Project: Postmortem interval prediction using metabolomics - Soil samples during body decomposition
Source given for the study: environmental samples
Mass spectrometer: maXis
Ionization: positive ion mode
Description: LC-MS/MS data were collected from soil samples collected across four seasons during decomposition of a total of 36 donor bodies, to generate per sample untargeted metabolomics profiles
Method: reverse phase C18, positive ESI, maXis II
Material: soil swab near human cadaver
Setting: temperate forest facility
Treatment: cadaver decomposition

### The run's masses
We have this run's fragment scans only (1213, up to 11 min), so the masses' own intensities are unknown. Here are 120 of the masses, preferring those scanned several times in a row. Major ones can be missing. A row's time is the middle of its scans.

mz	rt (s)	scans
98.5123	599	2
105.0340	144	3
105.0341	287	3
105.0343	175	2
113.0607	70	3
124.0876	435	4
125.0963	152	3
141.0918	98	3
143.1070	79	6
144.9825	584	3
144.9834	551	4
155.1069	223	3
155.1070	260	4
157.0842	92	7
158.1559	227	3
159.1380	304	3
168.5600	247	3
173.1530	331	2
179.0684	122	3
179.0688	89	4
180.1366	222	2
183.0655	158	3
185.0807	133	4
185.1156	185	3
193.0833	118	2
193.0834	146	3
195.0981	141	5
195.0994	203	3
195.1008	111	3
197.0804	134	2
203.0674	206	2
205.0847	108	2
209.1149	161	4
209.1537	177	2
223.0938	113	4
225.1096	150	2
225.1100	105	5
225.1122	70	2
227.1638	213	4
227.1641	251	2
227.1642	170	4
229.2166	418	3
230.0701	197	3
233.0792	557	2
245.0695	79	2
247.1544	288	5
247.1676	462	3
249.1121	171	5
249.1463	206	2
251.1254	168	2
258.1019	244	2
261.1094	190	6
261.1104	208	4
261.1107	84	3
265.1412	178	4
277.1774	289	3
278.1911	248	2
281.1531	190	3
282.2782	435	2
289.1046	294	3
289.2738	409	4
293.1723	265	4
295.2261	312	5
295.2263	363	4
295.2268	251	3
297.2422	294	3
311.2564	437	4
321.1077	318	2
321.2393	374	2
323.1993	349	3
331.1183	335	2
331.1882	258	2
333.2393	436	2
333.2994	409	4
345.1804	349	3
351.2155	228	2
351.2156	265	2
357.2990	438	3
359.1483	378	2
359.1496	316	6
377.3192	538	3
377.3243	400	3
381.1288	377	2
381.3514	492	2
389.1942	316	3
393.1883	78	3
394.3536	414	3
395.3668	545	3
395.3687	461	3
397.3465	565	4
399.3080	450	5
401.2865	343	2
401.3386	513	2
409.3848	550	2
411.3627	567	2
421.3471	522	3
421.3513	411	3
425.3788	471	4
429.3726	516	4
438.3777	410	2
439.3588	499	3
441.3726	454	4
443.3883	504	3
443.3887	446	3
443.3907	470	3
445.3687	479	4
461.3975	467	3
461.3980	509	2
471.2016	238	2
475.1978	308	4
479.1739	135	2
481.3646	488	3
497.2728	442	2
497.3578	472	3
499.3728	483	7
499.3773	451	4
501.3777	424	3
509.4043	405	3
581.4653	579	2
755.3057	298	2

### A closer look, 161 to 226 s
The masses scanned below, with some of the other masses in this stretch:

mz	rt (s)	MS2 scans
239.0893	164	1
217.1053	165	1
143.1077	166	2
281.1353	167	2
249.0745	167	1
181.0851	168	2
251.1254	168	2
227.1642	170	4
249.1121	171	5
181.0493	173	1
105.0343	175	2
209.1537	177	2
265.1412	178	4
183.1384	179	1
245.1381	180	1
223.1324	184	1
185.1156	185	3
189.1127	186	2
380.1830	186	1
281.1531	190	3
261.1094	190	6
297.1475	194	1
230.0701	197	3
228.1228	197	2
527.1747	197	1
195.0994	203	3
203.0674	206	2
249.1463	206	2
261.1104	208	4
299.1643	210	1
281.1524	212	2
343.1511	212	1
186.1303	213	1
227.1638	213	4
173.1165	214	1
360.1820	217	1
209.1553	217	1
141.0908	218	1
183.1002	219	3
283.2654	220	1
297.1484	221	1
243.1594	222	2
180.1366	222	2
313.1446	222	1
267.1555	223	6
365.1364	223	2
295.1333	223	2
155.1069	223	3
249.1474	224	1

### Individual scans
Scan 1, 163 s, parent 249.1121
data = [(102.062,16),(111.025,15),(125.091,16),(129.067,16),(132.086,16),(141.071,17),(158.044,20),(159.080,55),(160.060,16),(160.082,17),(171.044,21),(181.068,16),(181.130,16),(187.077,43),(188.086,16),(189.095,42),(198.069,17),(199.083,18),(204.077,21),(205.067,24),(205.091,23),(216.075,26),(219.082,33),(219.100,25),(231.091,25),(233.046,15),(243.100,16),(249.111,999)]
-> Ion formula probably C14H17O4+.

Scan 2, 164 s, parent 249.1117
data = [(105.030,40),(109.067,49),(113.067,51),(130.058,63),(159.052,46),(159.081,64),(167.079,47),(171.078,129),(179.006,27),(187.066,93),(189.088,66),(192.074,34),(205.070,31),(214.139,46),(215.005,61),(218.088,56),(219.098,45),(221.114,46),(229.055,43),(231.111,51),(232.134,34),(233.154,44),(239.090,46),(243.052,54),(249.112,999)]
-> Ion formula probably C14H17O4+. This scan alone may not settle the call.

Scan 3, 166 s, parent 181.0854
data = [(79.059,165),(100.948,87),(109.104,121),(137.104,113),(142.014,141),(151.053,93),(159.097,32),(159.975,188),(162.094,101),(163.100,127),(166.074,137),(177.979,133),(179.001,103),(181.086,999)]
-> Ion formula probably C10H13O3+. This scan alone may not settle the call.

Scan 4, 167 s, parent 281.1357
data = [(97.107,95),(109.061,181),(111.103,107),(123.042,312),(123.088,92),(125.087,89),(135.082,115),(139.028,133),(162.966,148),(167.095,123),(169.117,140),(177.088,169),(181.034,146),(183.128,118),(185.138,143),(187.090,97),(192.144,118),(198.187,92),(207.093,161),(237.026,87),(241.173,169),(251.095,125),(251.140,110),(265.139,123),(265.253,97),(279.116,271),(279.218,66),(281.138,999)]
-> Ion formula probably C15H21O5+. This scan alone may not settle the call. Much of the strong signal is not assigned to this ion.

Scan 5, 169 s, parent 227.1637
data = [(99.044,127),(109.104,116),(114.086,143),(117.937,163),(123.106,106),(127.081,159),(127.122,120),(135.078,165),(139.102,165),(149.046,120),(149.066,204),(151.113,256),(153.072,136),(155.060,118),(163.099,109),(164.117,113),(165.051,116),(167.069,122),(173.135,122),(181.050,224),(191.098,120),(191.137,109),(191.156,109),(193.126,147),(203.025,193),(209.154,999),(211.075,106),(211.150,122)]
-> Ion formula probably C13H23O3+. Much of the strong signal is not assigned to this ion.

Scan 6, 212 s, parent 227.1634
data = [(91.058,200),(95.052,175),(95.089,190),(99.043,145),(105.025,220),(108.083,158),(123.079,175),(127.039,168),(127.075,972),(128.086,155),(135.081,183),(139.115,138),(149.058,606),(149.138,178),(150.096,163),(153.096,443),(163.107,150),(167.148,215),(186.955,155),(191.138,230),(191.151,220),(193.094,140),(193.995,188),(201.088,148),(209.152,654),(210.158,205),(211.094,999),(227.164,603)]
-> Ion formula probably C13H23O3+. Much of the strong signal is not assigned to this ion.

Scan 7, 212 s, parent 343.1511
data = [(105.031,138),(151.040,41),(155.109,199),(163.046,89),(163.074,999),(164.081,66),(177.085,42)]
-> [M+H]+ of C20H22O5; best candidate, uncertain: Di(propylene glycol) dibenzoate, CC(COCC(C)OC(=O)c1ccccc1)OC(=O)c1ccccc1. (p = 0.54).
Possible structures for C20H22O5 [M+H]+ (probability): 54% Di(propylene glycol) dibenzoate, CC(COCC(C)OC(=O)c1ccccc1)OC(=O)c1ccccc1; 6% 2-(2-benzoyloxypropoxy)propyl benzoate, CC(COC(=O)c1ccccc1)OCC(C)OC(=O)c1ccccc1; 4% 3-(2-benzoyloxypropoxy)propyl benzoate, CC(COCCCOC(=O)c1ccccc1)OC(=O)c1ccccc1; 36% none of these
Assigned peaks: 151.040 = C8H7O3+; 163.074 = C10H11O2+

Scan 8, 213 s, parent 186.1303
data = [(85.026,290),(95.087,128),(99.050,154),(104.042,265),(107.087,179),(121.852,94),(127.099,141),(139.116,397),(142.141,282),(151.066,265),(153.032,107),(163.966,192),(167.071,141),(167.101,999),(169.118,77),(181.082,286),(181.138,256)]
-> Mass differences fit CO2 to 142.141. By mass alone: 107.087 C8H11+, 95.087 C7H11+. No confident formula. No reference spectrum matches.

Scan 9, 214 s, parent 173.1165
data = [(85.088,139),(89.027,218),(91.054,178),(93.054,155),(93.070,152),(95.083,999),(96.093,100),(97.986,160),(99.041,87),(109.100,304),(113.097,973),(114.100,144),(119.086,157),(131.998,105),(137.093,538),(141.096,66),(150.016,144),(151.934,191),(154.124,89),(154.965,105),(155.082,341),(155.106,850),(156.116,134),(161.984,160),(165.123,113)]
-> Mass differences fit H2O to 155.106, 3 H2O to 119.086, C2H4O2 to 113.097, CH2O2 + H2O to 109.100. By mass alone: 93.054 C3H9O3+. No confident formula. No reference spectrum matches.

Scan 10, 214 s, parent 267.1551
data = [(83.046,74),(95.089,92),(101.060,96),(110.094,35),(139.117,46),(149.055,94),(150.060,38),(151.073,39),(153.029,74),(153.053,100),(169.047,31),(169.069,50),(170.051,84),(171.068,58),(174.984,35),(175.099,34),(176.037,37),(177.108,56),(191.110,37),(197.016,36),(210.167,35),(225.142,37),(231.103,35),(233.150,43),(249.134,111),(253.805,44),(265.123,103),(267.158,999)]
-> Ion formula probably C15H23O4+. This scan alone may not settle the call.

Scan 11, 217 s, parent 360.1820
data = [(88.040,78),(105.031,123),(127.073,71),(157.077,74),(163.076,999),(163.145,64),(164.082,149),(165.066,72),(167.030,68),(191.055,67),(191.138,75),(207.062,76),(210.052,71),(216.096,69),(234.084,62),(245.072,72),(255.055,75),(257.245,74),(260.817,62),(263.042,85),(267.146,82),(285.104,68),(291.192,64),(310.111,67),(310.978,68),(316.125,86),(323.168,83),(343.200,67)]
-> Likely Di(propylene glycol) dibenzoate, CC(COCC(C)OC(=O)c1ccccc1)OC(=O)c1ccccc1 or a close isomer (C20H22O5, [M+NH4]+). (p = 0.77). Class: Benzene and substituted derivatives. This scan alone may not settle the call.
Possible structures for C20H22O5 [M+NH4]+ (probability): 42% Di(propylene glycol) dibenzoate, CC(COCC(C)OC(=O)c1ccccc1)OC(=O)c1ccccc1; 17% 2-(2-benzoyloxypropoxy)propyl benzoate, CC(COC(=O)c1ccccc1)OCC(C)OC(=O)c1ccccc1; 9% 2-(1-benzoyloxypropan-2-yloxy)propyl benzoate, CC(COC(=O)c1ccccc1)OC(C)COC(=O)c1ccccc1; 7% 3-(3-benzoyloxypropoxy)propyl benzoate, O=C(OCCCOCCCOC(=O)c1ccccc1)c1ccccc1; 25% none of these
Assigned peaks: 163.076 = C10H11O2+

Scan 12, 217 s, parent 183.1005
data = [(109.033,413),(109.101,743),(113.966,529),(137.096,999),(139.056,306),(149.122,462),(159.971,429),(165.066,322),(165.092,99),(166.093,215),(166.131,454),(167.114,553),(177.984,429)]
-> Mass differences fit CH2O2 to 137.096, C2H2O3 to 109.101. No confident formula. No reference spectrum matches.

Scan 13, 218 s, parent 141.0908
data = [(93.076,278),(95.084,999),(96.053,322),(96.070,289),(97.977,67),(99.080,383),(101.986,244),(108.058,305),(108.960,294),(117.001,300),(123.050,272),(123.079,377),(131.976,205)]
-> Ion formula probably C8H13O2+.

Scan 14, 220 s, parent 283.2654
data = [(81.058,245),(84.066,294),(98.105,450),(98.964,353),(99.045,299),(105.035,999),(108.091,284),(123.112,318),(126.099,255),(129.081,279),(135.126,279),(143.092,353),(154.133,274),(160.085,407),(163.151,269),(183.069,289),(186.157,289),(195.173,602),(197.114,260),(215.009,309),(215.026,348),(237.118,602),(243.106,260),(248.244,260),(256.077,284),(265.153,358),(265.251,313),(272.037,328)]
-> Ion formula probably C18H35O2+. This scan alone may not settle the call. Much of the strong signal is not assigned to this ion.

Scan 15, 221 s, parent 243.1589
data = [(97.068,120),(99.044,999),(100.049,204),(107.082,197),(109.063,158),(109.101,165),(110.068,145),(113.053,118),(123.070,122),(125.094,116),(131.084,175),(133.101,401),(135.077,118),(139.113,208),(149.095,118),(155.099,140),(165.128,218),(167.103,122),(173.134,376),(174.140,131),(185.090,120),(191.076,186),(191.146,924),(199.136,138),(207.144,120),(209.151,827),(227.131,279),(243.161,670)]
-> By mass alone: 139.113 C9H15O+. No confident formula. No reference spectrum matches.

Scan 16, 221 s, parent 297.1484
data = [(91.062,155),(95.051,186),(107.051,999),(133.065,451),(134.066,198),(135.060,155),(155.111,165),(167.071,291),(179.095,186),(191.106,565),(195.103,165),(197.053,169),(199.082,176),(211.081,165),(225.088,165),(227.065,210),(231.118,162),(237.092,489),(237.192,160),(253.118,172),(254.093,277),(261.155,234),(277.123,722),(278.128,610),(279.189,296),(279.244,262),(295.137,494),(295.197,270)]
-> The ion is C19H21O3+. This scan alone may not settle the call.

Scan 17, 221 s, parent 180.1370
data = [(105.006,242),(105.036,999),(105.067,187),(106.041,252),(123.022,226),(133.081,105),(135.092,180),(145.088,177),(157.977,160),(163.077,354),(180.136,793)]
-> Ion formula probably C9H19NNaO+. Another ion of the same compound would help confirm this. Much of the strong signal is not assigned to this ion.

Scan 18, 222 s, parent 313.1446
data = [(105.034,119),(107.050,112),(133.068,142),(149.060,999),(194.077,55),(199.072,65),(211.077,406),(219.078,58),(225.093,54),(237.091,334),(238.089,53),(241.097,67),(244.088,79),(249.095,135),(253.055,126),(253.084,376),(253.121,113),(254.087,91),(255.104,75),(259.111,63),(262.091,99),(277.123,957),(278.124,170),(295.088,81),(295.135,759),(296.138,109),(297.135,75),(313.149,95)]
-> Ion C19H21O4+, likely [M+H]+ of C19H20O4; structure open. (p = 0.78).
Assigned peaks: 105.034 = C7H5O+; 107.050 = C7H7O+; 149.060 = C9H9O2+; 211.077 = C14H11O2+; 219.078 = C16H11O+; 225.093 = C15H13O2+; 237.091 = C16H13O2+; 253.084 = C16H13O3+; 253.121 = C17H17O2+; 255.104 = C16H15O3+; 259.111 = C19H15O+; 277.123 = C19H17O2+; 295.135 = C19H19O3+

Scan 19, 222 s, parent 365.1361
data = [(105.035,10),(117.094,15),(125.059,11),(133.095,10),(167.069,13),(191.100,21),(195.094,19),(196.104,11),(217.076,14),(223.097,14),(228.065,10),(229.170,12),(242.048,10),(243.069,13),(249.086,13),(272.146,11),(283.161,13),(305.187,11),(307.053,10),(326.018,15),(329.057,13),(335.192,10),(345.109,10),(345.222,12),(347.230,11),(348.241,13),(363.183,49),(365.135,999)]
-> Ion formula probably C20H22NaO5+. Another ion of the same compound would help confirm this.

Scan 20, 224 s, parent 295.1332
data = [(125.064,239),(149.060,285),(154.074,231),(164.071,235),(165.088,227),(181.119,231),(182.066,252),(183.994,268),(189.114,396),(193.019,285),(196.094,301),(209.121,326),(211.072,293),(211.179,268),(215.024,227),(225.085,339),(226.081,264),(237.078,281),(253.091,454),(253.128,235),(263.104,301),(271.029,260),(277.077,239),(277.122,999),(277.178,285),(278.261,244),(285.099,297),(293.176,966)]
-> Ion formula probably C19H19O3+. Another ion of the same compound would help confirm this. Much of the strong signal is not assigned to this ion.

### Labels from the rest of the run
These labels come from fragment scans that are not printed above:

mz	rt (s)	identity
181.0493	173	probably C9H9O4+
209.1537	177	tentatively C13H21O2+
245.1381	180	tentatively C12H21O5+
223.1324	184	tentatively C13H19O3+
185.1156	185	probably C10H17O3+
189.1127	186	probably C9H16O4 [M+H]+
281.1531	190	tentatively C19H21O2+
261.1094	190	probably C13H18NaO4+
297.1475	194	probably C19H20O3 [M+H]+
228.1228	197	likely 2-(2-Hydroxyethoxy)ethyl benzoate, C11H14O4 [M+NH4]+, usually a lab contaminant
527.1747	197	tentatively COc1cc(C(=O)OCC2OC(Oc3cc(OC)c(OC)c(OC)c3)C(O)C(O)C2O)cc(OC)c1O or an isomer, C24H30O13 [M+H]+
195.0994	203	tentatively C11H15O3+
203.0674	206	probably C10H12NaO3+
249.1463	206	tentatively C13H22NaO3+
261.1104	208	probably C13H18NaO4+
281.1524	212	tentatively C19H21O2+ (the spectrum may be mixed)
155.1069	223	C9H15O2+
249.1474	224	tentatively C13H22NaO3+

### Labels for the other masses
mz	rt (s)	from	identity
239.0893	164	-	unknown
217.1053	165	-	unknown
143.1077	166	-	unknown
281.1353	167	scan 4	tentatively C15H21O5+ (the spectrum may be mixed)
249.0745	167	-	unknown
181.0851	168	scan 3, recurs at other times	tentatively C10H13O3+ (perhaps background, or a peak's tail)
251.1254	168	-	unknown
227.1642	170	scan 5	tentatively C13H23O3+ (the spectrum may be mixed)
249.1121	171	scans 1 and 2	tentatively C14H17O4+
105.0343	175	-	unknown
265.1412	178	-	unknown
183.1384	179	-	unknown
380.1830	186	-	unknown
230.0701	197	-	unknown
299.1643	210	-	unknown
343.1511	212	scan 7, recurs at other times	tentatively Di(propylene glycol) dibenzoate, C20H22O5 [M+H]+, usually a lab contaminant (perhaps background, or a peak's tail)
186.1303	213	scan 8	unknown
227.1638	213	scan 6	tentatively C13H23O3+ (the spectrum may be mixed)
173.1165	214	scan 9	unknown
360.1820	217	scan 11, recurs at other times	likely Di(propylene glycol) dibenzoate or an isomer, C20H22O5 [M+NH4]+, usually a lab contaminant (perhaps background, or a peak's tail)
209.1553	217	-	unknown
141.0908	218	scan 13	tentatively C8H13O2+
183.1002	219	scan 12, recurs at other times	unknown (perhaps background, or a peak's tail)
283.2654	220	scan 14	tentatively C18H35O2+ (the spectrum may be mixed)
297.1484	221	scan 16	probably C19H21O3+
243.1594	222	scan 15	unknown
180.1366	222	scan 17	tentatively C9H19NNaO+ (the spectrum may be mixed)
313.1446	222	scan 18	probably C19H20O4 [M+H]+
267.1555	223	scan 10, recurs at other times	tentatively C15H23O4+ (perhaps background, or a peak's tail)
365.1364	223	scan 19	tentatively C20H22NaO5+
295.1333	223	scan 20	tentatively C19H19O3+ (the spectrum may be mixed)